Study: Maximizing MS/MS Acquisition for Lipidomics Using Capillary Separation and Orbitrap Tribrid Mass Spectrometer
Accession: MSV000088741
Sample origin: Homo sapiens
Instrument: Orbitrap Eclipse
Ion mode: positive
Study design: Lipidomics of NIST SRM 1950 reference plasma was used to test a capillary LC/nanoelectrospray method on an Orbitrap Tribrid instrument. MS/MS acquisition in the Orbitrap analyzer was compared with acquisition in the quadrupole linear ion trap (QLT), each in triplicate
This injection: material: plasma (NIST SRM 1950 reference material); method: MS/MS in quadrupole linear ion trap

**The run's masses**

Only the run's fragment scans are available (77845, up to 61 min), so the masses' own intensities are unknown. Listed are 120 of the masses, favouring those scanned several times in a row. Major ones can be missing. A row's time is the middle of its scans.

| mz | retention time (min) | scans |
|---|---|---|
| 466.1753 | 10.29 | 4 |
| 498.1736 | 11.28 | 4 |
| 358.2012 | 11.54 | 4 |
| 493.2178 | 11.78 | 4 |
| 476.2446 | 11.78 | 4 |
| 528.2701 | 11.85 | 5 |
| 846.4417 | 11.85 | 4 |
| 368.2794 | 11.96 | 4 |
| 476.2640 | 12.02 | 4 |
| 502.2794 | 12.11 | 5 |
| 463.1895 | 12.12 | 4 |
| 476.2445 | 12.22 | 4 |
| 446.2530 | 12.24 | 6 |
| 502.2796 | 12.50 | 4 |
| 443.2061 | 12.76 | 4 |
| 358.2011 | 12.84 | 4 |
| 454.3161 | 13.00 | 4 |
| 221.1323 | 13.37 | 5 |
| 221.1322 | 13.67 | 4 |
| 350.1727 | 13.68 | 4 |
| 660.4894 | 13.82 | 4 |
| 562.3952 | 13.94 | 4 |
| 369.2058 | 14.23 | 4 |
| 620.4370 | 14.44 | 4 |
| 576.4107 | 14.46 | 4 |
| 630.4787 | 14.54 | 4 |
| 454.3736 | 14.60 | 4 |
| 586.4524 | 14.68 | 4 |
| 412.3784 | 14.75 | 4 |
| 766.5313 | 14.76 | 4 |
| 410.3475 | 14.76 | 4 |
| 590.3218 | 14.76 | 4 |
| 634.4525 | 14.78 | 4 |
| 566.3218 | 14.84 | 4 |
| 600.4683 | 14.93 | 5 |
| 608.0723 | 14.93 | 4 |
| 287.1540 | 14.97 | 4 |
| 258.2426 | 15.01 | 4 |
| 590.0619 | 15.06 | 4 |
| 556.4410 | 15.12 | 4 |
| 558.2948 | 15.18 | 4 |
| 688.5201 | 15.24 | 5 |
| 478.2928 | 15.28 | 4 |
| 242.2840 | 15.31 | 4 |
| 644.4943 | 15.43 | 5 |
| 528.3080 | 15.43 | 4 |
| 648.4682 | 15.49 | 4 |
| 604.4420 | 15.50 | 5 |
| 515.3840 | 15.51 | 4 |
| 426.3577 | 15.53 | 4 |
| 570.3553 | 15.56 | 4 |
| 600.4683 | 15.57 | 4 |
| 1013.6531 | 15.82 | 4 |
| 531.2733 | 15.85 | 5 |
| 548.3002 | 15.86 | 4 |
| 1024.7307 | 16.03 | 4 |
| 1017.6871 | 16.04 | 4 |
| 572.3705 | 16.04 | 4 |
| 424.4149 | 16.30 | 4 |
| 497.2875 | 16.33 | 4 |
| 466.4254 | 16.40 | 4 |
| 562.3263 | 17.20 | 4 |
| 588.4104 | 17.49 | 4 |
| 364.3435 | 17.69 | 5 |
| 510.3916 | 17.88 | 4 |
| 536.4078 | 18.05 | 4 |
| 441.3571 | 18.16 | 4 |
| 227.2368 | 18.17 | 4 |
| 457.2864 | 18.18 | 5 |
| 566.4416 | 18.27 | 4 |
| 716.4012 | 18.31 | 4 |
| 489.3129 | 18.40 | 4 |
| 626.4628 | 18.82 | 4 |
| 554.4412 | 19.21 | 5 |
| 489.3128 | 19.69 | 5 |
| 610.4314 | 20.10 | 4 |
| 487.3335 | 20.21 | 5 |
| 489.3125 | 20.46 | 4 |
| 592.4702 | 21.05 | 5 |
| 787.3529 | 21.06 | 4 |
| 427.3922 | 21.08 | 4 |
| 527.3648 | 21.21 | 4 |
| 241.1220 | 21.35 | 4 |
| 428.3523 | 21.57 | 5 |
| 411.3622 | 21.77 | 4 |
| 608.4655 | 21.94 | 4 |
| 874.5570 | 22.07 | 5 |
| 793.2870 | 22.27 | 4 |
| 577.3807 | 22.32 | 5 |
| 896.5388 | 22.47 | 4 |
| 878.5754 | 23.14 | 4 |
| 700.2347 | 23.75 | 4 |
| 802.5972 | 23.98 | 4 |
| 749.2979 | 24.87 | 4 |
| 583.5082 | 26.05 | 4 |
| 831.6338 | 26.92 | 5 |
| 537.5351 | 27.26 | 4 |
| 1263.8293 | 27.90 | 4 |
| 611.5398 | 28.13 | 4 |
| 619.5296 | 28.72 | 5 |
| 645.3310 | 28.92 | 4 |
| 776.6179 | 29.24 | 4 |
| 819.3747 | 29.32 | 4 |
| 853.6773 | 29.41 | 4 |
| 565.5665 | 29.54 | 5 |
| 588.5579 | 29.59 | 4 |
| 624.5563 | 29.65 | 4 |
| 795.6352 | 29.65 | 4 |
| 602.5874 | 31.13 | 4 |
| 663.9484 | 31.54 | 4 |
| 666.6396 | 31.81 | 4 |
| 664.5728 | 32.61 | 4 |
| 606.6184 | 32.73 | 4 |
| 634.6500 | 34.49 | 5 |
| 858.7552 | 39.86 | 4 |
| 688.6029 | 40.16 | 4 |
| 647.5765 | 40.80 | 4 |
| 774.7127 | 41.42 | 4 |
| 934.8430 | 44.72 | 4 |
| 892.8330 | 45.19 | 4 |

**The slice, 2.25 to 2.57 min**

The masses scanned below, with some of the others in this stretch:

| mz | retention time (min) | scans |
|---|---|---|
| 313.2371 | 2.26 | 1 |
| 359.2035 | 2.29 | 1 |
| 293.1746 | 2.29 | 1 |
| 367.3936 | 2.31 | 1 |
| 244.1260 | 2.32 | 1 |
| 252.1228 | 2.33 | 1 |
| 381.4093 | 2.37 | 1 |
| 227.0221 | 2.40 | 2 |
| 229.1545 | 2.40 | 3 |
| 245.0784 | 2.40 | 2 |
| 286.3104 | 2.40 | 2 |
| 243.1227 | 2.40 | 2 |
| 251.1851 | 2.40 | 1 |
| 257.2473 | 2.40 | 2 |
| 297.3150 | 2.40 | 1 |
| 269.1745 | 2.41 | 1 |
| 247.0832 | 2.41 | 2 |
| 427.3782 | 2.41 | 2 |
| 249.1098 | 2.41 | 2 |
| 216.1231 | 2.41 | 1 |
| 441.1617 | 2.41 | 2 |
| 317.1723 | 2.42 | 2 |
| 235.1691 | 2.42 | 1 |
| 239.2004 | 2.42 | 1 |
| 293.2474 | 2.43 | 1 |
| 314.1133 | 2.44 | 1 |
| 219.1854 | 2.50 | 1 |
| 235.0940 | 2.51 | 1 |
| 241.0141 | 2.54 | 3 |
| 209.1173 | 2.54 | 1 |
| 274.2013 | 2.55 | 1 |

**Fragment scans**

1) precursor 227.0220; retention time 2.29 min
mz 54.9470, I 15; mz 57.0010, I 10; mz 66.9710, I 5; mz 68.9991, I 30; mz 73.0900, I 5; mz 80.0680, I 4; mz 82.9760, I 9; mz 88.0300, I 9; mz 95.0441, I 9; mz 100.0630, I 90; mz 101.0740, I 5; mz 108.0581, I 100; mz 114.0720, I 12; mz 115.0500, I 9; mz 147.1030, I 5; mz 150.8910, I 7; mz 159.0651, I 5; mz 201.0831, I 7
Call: No annotation.

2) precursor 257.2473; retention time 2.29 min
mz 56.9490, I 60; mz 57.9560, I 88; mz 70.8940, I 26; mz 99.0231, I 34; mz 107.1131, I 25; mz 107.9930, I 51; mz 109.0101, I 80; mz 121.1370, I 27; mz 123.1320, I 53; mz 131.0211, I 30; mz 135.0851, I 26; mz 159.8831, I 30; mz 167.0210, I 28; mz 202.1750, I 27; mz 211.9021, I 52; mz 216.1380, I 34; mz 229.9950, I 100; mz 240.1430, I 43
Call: Best ion formula, uncertain: C16H33O2+. Much of the strong signal is not assigned to this ion.

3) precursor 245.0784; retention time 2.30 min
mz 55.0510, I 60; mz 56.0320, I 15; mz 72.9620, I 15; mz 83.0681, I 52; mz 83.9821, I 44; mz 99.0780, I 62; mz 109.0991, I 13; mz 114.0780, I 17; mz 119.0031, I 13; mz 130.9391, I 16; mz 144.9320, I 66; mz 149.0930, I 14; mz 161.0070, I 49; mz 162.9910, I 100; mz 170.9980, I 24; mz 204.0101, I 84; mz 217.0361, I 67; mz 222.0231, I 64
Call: Best ion formula, uncertain: C12H14NaO4+. Much of the strong signal is not assigned to this ion.

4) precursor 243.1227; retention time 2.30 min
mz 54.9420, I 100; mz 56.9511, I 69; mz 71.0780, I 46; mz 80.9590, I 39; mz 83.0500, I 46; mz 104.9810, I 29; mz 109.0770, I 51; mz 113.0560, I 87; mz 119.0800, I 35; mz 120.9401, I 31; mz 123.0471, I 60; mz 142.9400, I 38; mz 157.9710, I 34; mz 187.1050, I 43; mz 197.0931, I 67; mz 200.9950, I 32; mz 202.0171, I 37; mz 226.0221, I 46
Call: Unassigned.

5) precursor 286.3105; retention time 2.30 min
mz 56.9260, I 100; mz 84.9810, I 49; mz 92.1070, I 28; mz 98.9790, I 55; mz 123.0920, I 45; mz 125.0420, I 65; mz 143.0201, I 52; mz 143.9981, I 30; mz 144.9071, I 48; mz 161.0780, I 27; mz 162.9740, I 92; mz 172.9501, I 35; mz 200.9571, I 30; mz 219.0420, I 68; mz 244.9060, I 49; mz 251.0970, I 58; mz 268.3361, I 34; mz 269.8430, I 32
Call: Best ion formula, uncertain: C18H40NO+. Much of the strong signal is not assigned to this ion.

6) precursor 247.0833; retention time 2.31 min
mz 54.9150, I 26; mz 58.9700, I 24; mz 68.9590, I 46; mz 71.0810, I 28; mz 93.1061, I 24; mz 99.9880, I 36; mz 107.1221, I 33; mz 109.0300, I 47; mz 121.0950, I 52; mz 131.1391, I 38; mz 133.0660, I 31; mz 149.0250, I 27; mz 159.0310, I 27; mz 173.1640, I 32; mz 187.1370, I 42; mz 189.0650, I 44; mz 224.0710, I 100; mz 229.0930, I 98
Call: Unknown.

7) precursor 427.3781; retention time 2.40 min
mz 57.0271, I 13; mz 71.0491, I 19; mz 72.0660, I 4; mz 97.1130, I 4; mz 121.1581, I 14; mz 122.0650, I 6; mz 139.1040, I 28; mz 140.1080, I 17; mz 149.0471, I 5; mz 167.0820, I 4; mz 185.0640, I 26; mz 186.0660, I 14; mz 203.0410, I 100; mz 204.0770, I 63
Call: The ion is C26H51O4+. A better scan would help confirm this. Much of the strong signal is not assigned to this ion.

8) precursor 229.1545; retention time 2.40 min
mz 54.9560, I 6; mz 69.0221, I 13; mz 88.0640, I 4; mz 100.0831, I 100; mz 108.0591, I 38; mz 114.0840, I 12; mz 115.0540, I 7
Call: Best ion formula, uncertain: C11H21N2O3+. A better scan would help confirm this.

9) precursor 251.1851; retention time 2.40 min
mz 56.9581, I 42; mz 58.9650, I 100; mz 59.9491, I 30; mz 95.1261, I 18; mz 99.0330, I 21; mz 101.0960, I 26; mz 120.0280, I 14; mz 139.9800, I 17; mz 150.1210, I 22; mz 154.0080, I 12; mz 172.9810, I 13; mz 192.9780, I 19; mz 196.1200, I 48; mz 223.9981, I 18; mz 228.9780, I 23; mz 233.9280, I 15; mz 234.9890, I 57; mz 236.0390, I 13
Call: Unknown.

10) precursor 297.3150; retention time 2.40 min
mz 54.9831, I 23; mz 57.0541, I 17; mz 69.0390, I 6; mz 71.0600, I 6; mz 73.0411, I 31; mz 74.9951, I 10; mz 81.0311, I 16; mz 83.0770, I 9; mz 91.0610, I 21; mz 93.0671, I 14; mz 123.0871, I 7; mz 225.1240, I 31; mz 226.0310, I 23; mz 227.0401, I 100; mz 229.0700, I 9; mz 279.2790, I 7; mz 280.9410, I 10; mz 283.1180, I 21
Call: No confident match or formula.

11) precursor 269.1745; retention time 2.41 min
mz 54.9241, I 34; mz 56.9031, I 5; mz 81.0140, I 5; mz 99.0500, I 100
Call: The ion is C15H25O4+. A better scan would help confirm this. Much of the strong signal is not assigned to this ion.

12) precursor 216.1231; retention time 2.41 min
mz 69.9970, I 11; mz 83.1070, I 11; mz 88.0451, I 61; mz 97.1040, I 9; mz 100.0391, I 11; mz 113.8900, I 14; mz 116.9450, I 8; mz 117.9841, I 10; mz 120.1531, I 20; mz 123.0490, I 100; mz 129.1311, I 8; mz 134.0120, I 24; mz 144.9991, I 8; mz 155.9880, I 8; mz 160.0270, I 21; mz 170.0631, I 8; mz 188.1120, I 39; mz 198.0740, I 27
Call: Best ion formula, uncertain: C10H18NO4+. Much of the strong signal is not assigned to this ion.

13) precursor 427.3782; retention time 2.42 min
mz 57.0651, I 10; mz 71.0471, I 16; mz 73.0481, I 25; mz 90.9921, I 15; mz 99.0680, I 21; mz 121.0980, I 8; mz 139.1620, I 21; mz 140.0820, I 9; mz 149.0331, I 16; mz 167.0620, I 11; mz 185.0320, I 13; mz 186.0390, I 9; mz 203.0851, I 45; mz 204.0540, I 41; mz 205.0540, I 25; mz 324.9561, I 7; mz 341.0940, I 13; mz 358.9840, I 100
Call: The ion is C26H51O4+. A better scan would help confirm this. Much of the strong signal is not assigned to this ion.

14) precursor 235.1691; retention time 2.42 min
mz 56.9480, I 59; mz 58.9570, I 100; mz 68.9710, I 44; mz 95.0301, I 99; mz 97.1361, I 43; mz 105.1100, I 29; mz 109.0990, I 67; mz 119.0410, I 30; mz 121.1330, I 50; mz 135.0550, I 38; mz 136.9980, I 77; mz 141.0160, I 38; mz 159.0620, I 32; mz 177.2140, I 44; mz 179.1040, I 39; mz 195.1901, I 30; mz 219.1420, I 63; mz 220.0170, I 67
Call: Best ion formula, uncertain: C15H23O2+. Much of the strong signal is not assigned to this ion.

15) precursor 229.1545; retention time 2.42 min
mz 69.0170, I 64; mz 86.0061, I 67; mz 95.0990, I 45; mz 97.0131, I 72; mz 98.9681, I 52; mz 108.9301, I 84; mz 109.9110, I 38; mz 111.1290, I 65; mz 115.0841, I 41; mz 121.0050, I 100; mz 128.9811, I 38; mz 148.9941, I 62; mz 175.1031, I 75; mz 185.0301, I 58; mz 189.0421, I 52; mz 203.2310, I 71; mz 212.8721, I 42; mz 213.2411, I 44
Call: Best ion formula, uncertain: C11H21N2O3+. A better scan would help confirm this. Much of the strong signal is not assigned to this ion.

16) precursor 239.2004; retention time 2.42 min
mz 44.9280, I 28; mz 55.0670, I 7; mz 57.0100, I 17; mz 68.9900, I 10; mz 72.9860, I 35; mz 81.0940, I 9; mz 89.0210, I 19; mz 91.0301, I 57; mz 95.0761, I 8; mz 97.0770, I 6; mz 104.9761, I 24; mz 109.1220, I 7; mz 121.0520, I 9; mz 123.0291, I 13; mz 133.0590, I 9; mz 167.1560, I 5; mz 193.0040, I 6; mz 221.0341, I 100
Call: Best ion formula, uncertain: C15H27O2+. Much of the strong signal is not assigned to this ion.

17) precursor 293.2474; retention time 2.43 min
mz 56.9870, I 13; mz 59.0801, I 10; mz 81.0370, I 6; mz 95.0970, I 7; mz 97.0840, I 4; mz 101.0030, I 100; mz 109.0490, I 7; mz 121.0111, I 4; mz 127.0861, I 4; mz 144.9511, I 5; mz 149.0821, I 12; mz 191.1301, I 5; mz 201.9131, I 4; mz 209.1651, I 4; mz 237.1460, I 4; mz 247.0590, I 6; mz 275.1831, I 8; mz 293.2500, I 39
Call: Not annotated.

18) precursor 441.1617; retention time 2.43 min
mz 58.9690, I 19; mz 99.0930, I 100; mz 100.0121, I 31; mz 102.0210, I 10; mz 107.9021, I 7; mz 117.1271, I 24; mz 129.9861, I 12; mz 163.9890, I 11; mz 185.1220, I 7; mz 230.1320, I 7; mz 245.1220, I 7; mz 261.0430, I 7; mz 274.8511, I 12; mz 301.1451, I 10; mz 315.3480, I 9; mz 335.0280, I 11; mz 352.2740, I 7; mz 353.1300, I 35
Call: Unknown.

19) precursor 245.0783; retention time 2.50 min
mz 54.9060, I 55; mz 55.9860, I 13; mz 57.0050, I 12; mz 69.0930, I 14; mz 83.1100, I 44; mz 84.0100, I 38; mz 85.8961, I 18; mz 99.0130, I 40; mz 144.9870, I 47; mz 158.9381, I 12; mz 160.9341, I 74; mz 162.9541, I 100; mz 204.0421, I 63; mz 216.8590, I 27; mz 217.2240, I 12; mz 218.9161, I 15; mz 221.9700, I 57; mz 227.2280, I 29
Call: Best ion formula, uncertain: C12H14NaO4+. Much of the strong signal is not assigned to this ion.

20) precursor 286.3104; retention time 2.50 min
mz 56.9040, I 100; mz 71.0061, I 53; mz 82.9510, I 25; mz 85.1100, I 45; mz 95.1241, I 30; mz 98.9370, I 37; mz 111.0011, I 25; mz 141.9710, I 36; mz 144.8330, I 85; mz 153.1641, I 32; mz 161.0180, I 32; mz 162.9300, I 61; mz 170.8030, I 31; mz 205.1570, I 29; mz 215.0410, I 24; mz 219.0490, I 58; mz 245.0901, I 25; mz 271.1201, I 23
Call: Best ion formula, uncertain: C18H40NO+. Much of the strong signal is not assigned to this ion.

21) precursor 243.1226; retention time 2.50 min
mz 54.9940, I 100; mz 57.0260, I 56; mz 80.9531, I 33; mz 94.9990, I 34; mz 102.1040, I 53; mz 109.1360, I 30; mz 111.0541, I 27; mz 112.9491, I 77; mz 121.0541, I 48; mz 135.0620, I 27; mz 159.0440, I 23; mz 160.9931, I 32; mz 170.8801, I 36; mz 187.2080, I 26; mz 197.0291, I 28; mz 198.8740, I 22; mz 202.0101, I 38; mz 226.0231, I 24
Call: Best ion formula, uncertain: C12H19O5+. Another ion of the same compound would help confirm this. Much of the strong signal is not assigned to this ion.

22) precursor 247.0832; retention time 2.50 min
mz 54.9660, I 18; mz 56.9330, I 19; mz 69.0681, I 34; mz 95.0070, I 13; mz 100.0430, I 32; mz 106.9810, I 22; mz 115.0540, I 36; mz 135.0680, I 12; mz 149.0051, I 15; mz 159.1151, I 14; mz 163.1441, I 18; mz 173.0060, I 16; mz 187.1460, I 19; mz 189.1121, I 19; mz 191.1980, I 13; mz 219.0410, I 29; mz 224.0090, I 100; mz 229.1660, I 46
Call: Unknown.

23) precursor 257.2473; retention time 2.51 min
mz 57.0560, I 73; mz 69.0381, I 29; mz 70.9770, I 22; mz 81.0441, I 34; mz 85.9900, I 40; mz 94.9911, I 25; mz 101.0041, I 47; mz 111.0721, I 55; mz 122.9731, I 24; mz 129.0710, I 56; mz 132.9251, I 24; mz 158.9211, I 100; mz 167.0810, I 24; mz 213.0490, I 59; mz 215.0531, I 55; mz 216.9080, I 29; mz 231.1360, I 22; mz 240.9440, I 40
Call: Best ion formula, uncertain: C16H33O2+. Much of the strong signal is not assigned to this ion.

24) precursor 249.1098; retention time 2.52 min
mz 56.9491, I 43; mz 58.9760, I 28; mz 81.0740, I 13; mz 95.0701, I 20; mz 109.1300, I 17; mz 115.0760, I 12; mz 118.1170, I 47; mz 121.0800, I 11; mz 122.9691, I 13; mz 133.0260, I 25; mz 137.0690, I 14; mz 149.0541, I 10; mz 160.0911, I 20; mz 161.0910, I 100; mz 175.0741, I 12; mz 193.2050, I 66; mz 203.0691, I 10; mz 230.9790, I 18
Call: Best ion formula, uncertain: C12H18NaO4+. Another ion of the same compound would help confirm this. Much of the strong signal is not assigned to this ion.

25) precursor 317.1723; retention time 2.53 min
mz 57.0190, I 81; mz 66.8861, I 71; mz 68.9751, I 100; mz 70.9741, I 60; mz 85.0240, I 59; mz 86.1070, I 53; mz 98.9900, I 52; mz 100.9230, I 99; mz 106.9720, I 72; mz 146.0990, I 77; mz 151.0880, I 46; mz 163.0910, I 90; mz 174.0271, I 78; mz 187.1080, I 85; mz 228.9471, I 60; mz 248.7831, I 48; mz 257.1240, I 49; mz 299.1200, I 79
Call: Best ion formula, uncertain: C17H26NaO4+.

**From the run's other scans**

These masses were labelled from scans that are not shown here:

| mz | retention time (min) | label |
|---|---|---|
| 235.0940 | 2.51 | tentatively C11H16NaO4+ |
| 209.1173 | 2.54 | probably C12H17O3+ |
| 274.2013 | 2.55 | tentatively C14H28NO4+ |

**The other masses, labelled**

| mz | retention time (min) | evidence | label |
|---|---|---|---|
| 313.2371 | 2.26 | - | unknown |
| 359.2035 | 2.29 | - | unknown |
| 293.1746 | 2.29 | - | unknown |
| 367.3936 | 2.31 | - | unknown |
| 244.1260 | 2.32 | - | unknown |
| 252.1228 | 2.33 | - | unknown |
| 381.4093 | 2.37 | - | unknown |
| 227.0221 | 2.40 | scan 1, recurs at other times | unknown (perhaps background, or a peak's tail) |
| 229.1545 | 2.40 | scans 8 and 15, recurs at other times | tentatively C11H21N2O3+ (perhaps background, or a peak's tail) |
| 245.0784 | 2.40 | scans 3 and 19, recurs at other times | tentatively C12H14NaO4+ (the spectrum may be mixed) (perhaps background, or a peak's tail) |
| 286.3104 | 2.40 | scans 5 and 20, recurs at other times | tentatively C18H40NO+ (the spectrum may be mixed) (perhaps background, or a peak's tail) |
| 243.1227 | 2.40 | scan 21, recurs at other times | tentatively C12H19O5+ (the spectrum may be mixed) (perhaps background, or a peak's tail) |
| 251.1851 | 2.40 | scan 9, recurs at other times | unknown (perhaps background, or a peak's tail) |
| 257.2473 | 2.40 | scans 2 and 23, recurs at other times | tentatively C16H33O2+ (the spectrum may be mixed) (perhaps background, or a peak's tail) |
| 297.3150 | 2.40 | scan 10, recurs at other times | unknown (perhaps background, or a peak's tail) |
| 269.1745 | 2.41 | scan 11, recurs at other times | probably C15H25O4+ (the spectrum may be mixed) (perhaps background, or a peak's tail) |
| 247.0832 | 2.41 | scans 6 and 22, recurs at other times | unknown (perhaps background, or a peak's tail) |
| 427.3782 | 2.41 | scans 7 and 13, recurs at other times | probably C26H51O4+ (the spectrum may be mixed) (perhaps background, or a peak's tail) |
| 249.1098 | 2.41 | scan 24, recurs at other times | tentatively C12H18NaO4+ (the spectrum may be mixed) (perhaps background, or a peak's tail) |
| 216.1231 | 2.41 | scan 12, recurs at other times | tentatively C10H18NO4+ (the spectrum may be mixed) (perhaps background, or a peak's tail) |
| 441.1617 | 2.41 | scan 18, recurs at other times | unknown (perhaps background, or a peak's tail) |
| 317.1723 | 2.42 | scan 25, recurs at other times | tentatively C17H26NaO4+ (perhaps background, or a peak's tail) |
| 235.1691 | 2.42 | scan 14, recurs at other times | tentatively C15H23O2+ (the spectrum may be mixed) (perhaps background, or a peak's tail) |
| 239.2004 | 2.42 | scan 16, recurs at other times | tentatively C15H27O2+ (the spectrum may be mixed) (perhaps background, or a peak's tail) |
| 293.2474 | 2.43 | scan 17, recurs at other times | unknown (perhaps background, or a peak's tail) |
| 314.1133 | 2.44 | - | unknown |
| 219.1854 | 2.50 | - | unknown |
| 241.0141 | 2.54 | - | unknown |